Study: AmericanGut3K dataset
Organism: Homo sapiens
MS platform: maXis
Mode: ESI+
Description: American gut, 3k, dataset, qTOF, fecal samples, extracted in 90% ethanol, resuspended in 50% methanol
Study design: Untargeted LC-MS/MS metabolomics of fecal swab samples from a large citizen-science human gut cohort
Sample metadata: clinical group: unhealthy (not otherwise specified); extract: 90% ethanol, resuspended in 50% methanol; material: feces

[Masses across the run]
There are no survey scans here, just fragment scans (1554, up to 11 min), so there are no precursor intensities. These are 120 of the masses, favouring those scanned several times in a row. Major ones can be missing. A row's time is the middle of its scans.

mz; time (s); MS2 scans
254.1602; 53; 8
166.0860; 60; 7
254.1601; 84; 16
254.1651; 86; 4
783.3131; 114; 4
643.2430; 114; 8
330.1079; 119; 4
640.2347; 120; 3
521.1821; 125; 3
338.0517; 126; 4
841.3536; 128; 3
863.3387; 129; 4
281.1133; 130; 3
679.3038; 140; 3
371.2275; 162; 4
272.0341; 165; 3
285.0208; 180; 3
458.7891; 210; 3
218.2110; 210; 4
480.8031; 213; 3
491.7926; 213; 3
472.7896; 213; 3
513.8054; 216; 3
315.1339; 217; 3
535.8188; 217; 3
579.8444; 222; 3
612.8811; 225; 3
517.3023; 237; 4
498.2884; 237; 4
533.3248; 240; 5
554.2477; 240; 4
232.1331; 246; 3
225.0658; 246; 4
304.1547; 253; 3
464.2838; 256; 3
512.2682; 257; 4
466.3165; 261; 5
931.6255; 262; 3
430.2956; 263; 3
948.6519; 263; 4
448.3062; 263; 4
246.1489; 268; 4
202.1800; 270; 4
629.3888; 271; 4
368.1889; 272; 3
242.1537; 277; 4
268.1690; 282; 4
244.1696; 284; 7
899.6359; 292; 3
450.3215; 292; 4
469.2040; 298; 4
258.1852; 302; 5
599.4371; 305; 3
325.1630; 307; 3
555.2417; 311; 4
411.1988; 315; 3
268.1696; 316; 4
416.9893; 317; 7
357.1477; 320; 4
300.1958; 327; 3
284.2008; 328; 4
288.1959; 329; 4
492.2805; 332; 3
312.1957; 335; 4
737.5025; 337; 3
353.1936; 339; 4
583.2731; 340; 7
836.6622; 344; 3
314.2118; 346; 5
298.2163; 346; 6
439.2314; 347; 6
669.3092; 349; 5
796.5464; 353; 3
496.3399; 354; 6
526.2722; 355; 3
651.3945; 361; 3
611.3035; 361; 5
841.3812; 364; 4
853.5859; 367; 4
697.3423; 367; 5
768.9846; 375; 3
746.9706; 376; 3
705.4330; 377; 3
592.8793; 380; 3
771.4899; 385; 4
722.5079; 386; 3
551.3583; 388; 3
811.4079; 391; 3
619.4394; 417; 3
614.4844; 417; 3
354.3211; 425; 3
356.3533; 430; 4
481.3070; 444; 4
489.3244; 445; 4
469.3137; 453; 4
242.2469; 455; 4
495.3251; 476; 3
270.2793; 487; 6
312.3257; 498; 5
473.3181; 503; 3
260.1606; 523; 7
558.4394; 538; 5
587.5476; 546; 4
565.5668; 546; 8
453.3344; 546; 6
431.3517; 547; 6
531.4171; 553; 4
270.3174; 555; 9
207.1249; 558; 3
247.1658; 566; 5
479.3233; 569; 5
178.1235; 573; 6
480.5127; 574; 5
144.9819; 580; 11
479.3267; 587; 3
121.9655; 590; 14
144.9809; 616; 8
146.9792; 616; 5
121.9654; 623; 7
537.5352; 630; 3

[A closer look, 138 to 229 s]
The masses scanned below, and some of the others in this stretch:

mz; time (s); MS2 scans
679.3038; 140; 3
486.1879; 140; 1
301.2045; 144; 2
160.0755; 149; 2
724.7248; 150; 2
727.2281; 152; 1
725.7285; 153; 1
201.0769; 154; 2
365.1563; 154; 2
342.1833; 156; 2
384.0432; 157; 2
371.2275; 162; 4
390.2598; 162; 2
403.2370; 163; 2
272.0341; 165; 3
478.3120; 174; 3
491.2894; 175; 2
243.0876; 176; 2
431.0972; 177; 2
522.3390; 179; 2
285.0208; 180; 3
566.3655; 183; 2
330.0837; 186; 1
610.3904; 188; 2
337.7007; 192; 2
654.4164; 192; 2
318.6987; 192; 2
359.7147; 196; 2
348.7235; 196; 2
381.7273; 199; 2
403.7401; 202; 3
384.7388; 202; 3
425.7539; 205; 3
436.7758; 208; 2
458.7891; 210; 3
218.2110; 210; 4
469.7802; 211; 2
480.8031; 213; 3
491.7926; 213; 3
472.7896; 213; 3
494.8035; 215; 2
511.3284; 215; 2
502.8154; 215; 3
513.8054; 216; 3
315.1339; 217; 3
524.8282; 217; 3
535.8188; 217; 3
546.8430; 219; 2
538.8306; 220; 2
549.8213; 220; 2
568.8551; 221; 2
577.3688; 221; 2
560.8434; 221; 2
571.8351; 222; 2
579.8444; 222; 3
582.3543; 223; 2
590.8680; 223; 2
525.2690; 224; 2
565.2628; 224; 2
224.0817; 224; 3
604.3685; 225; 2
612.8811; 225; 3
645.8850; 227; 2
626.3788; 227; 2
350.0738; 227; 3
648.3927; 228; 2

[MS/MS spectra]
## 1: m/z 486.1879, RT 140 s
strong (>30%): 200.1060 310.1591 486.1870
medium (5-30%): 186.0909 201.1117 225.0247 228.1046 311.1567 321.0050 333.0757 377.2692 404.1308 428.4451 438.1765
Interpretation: Tentative composition C24H28N3O8+. A better scan would help confirm this.

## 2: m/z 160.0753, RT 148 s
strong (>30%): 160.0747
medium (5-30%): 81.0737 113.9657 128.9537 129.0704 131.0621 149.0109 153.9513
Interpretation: Tentative composition C10H10NO+. A better scan would help confirm this.

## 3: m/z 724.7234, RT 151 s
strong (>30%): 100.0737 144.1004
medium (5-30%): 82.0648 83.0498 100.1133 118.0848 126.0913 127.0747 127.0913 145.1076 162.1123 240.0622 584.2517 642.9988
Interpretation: By mass alone: 162.1123 C7H16NO3+, 145.1076 C5H13N4O+, 127.0747 C7H11O2+, 126.0913 C7H12NO+, 82.0648 C5H8N+. Formula: undetermined. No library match.

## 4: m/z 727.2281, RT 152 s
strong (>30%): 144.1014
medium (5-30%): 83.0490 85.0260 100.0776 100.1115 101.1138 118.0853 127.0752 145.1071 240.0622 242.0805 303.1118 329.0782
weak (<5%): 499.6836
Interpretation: By mass alone: 144.1014 C7H14NO2+, 127.0752 C7H11O2+, 100.1115 C6H14N+, 83.0490 C5H7O+. Formula: undetermined. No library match.

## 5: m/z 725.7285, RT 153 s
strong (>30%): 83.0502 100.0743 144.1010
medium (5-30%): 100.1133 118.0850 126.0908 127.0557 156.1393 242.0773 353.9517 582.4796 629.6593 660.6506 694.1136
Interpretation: By mass alone: 126.0908 C7H12NO+. Formula: undetermined. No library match.

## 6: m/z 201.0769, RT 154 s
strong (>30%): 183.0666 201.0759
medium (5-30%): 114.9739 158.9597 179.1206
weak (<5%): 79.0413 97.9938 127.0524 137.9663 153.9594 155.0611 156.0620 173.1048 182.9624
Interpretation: Losses from the precursor: H2O to 183.0666. Tentative formulas, best first: C10H9N4O+ 0.65. If right, neutral C10H8N4O, [M+H]+. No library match.

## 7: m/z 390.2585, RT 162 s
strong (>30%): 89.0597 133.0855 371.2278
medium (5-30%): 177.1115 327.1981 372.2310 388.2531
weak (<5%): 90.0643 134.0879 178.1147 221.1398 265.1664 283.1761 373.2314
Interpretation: By mass alone: 133.0855 C6H13O3+, 89.0597 C4H9O2+. Formula: undetermined. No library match.

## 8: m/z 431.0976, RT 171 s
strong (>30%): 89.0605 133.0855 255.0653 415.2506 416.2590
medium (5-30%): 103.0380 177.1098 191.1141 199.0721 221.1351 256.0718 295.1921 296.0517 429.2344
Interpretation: Losses from the precursor: C6H8O6 to 255.0653. By mass alone: 133.0855 C6H13O3+. Formula: undetermined. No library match.

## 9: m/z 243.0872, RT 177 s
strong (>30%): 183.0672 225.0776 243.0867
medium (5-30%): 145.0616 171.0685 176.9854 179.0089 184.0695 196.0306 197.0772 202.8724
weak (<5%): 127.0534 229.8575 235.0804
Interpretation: Tentative formulas, best first: C12H11N4O2+ 0.18. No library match.

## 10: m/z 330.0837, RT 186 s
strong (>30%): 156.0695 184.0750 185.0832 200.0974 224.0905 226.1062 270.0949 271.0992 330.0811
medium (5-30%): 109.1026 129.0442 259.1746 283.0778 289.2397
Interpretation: By mass alone: 129.0442 C8H5N2+. Formula: undetermined. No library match.

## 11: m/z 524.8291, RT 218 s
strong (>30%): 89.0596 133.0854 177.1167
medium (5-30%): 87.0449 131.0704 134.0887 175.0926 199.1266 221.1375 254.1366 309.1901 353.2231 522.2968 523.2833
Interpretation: By mass alone: 133.0854 C6H13O3+, 131.0704 C6H11O3+, 89.0596 C4H9O2+. Formula: undetermined. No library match.

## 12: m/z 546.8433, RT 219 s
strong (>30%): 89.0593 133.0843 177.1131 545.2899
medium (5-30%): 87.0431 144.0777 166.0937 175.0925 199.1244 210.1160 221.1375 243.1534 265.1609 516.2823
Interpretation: By mass alone: 89.0593 C4H9O2+. Formula: undetermined. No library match.

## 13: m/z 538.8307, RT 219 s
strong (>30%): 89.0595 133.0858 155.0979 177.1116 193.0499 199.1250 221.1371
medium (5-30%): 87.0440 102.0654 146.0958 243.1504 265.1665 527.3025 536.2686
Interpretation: By mass alone: 146.0958 C10H12N+, 133.0858 C6H13O3+, 89.0595 C4H9O2+, 87.0440 C4H7O2+. Formula: undetermined. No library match.

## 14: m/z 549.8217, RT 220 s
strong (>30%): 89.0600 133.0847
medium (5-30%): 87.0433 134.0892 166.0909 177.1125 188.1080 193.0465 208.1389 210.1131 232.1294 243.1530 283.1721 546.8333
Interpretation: By mass alone: 89.0600 C4H9O2+. Formula: undetermined. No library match.

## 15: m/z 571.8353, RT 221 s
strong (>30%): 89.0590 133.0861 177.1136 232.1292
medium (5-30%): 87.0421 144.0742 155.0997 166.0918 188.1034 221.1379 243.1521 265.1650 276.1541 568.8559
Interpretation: By mass alone: 133.0861 C6H13O3+. Formula: undetermined. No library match.

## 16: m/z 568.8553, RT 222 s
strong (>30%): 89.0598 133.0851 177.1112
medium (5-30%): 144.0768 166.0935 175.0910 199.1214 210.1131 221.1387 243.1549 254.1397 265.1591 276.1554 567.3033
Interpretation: By mass alone: 144.0768 C5H10N3O2+, 89.0598 C4H9O2+. Formula: undetermined. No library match.

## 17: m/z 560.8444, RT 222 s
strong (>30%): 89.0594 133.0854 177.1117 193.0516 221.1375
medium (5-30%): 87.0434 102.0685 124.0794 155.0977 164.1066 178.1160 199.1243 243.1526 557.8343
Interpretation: By mass alone: 164.1066 C10H14NO+, 133.0854 C6H13O3+, 89.0594 C4H9O2+. Formula: undetermined. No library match.

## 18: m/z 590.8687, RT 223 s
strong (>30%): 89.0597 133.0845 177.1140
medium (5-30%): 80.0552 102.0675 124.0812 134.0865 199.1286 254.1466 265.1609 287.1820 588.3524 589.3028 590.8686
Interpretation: By mass alone: 89.0597 C4H9O2+. Formula: undetermined. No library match.

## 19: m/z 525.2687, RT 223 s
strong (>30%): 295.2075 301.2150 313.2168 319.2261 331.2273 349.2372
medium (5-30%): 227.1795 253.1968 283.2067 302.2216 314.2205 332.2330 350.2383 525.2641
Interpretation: Tentative composition C27H41O10+. A better scan would help confirm this.

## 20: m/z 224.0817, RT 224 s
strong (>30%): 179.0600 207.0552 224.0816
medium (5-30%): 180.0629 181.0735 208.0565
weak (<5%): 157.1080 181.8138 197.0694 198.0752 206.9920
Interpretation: Likely phenazine-1-carboxamide, NC(=O)c1cccc2nc3ccccc3nc12 (C13H9N3O, [M+H]+). Class: Diazanaphthalenes. A better scan would help confirm this.
Peaks:
179.0600: C12H7N2+ (CH3NO lost)
207.0552: C13H7N2O+ (NH3 lost)
224.0816: precursor
Candidates for C13H9N3O [M+H]+, with the chance of each:
0.84 phenazine-1-carboxamide, NC(=O)c1cccc2nc3ccccc3nc12
0.16 other

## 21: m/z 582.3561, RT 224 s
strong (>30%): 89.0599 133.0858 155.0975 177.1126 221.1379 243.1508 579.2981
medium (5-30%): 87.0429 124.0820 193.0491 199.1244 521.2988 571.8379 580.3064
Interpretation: By mass alone: 133.0858 C6H13O3+, 89.0599 C4H9O2+. Formula: undetermined. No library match.

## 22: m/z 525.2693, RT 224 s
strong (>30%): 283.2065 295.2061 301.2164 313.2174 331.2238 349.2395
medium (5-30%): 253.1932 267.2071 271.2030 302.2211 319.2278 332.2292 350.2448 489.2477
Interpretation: Tentative composition C27H41O10+. A better scan would help confirm this.

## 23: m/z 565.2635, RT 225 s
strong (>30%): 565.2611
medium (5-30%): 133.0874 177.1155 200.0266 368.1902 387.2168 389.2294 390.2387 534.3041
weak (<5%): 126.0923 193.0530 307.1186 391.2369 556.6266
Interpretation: Tentative composition C27H42NaO11+. A better scan would help confirm this.

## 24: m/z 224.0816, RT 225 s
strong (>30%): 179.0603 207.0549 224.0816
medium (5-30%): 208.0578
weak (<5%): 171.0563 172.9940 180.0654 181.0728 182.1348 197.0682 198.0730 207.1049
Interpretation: Likely phenazine-1-carboxamide, NC(=O)c1cccc2nc3ccccc3nc12 (C13H9N3O, [M+H]+). A better scan would help confirm this.
Peaks:
179.0603: C12H7N2+ (CH3NO lost)
207.0549: C13H7N2O+ (NH3 lost)
224.0816: precursor
Candidates for C13H9N3O [M+H]+, with the chance of each:
0.80 phenazine-1-carboxamide, NC(=O)c1cccc2nc3ccccc3nc12
0.20 other

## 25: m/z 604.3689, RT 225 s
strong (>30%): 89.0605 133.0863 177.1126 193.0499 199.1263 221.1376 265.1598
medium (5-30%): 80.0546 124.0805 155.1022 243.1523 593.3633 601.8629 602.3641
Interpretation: Tentative composition C30H54NO11+. A better scan would help confirm this.
Peaks:
89.0605: C4H9O2+
133.0863: C6H13O3+
177.1126: C8H17O4+
193.0499: C10H9O4+
221.1376: C10H21O5+

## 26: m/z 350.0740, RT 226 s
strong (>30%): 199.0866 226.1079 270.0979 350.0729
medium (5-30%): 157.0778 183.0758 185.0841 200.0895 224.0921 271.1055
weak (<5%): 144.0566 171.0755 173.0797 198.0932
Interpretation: Formula: undetermined. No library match.

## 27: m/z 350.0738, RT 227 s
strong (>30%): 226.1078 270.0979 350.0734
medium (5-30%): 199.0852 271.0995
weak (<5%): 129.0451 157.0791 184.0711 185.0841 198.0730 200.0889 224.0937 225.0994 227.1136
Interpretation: Formula: undetermined. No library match.

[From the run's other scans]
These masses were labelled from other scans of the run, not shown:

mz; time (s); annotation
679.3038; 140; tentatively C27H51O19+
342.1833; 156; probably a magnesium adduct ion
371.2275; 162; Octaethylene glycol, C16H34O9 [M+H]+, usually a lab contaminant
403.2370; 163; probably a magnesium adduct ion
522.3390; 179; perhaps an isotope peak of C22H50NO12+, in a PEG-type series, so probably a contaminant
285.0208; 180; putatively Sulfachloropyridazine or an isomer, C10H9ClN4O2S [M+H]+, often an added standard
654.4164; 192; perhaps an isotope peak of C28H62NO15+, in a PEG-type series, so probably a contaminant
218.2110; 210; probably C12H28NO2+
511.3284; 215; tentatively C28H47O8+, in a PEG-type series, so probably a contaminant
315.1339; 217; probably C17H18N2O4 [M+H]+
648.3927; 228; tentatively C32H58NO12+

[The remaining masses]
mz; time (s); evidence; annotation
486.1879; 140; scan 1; tentatively C24H28N3O8+
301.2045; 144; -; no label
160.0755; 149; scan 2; tentatively C10H10NO+
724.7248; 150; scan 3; no label
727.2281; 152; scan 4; no label
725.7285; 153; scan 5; no label
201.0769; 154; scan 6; no label
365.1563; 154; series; likely an ethoxylated polymer, in a series with steps of C2H4O
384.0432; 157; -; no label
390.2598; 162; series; likely an ethoxylated polymer, in a series with steps of C2H4O
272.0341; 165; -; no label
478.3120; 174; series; likely an ethoxylated polymer, in a series with steps of C2H4O
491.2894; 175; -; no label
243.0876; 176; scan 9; no label
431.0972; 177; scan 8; no label
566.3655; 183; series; likely an ethoxylated polymer, in a series with steps of C2H4O
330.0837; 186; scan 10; no label
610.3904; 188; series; likely an ethoxylated polymer, in a series with steps of C2H4O
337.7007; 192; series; likely an ethoxylated polymer, in a series with steps of C2H4O
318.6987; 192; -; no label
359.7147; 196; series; likely an ethoxylated polymer, in a series with steps of C2H4O
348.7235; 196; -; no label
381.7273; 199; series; likely an ethoxylated polymer, in a series with steps of C2H4O
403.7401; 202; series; likely an ethoxylated polymer, in a series with steps of C2H4O
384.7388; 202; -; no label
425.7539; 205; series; likely an ethoxylated polymer, in a series with steps of C2H4O
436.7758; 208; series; likely an ethoxylated polymer, in a series with steps of C2H4O
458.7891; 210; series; likely an ethoxylated polymer, in a series with steps of C2H4O
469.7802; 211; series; likely an ethoxylated polymer, in a series with steps of C2H4O
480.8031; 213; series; likely an ethoxylated polymer, in a series with steps of C2H4O
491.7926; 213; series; likely an ethoxylated polymer, in a series with steps of C2H4O
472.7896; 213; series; likely an ethoxylated polymer, in a series with steps of C2H4O
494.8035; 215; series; likely an ethoxylated polymer, in a series with steps of C2H4O
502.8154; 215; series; likely an ethoxylated polymer, in a series with steps of C2H4O
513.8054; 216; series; likely an ethoxylated polymer, in a series with steps of C2H4O
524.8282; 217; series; likely an ethoxylated polymer, in a series with steps of C2H4O
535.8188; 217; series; likely an ethoxylated polymer, in a series with steps of C2H4O
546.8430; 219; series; likely an ethoxylated polymer, in a series with steps of C2H4O
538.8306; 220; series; likely an ethoxylated polymer, in a series with steps of C2H4O
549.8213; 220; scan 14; no label
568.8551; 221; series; likely an ethoxylated polymer, in a series with steps of C2H4O
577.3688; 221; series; likely an ethoxylated polymer, in a series with steps of C2H4O
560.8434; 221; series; likely an ethoxylated polymer, in a series with steps of C2H4O
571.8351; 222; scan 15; no label
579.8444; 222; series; likely an ethoxylated polymer, in a series with steps of C2H4O
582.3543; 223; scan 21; no label
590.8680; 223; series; likely an ethoxylated polymer, in a series with steps of C2H4O
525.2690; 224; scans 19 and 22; tentatively C27H41O10+
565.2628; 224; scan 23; tentatively C27H42NaO11+
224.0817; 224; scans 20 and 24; likely phenazine-1-carboxamide, C13H9N3O [M+H]+
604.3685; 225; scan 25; tentatively C30H54NO11+
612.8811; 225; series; likely an ethoxylated polymer, in a series with steps of C2H4O
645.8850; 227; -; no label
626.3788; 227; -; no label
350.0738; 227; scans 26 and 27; no label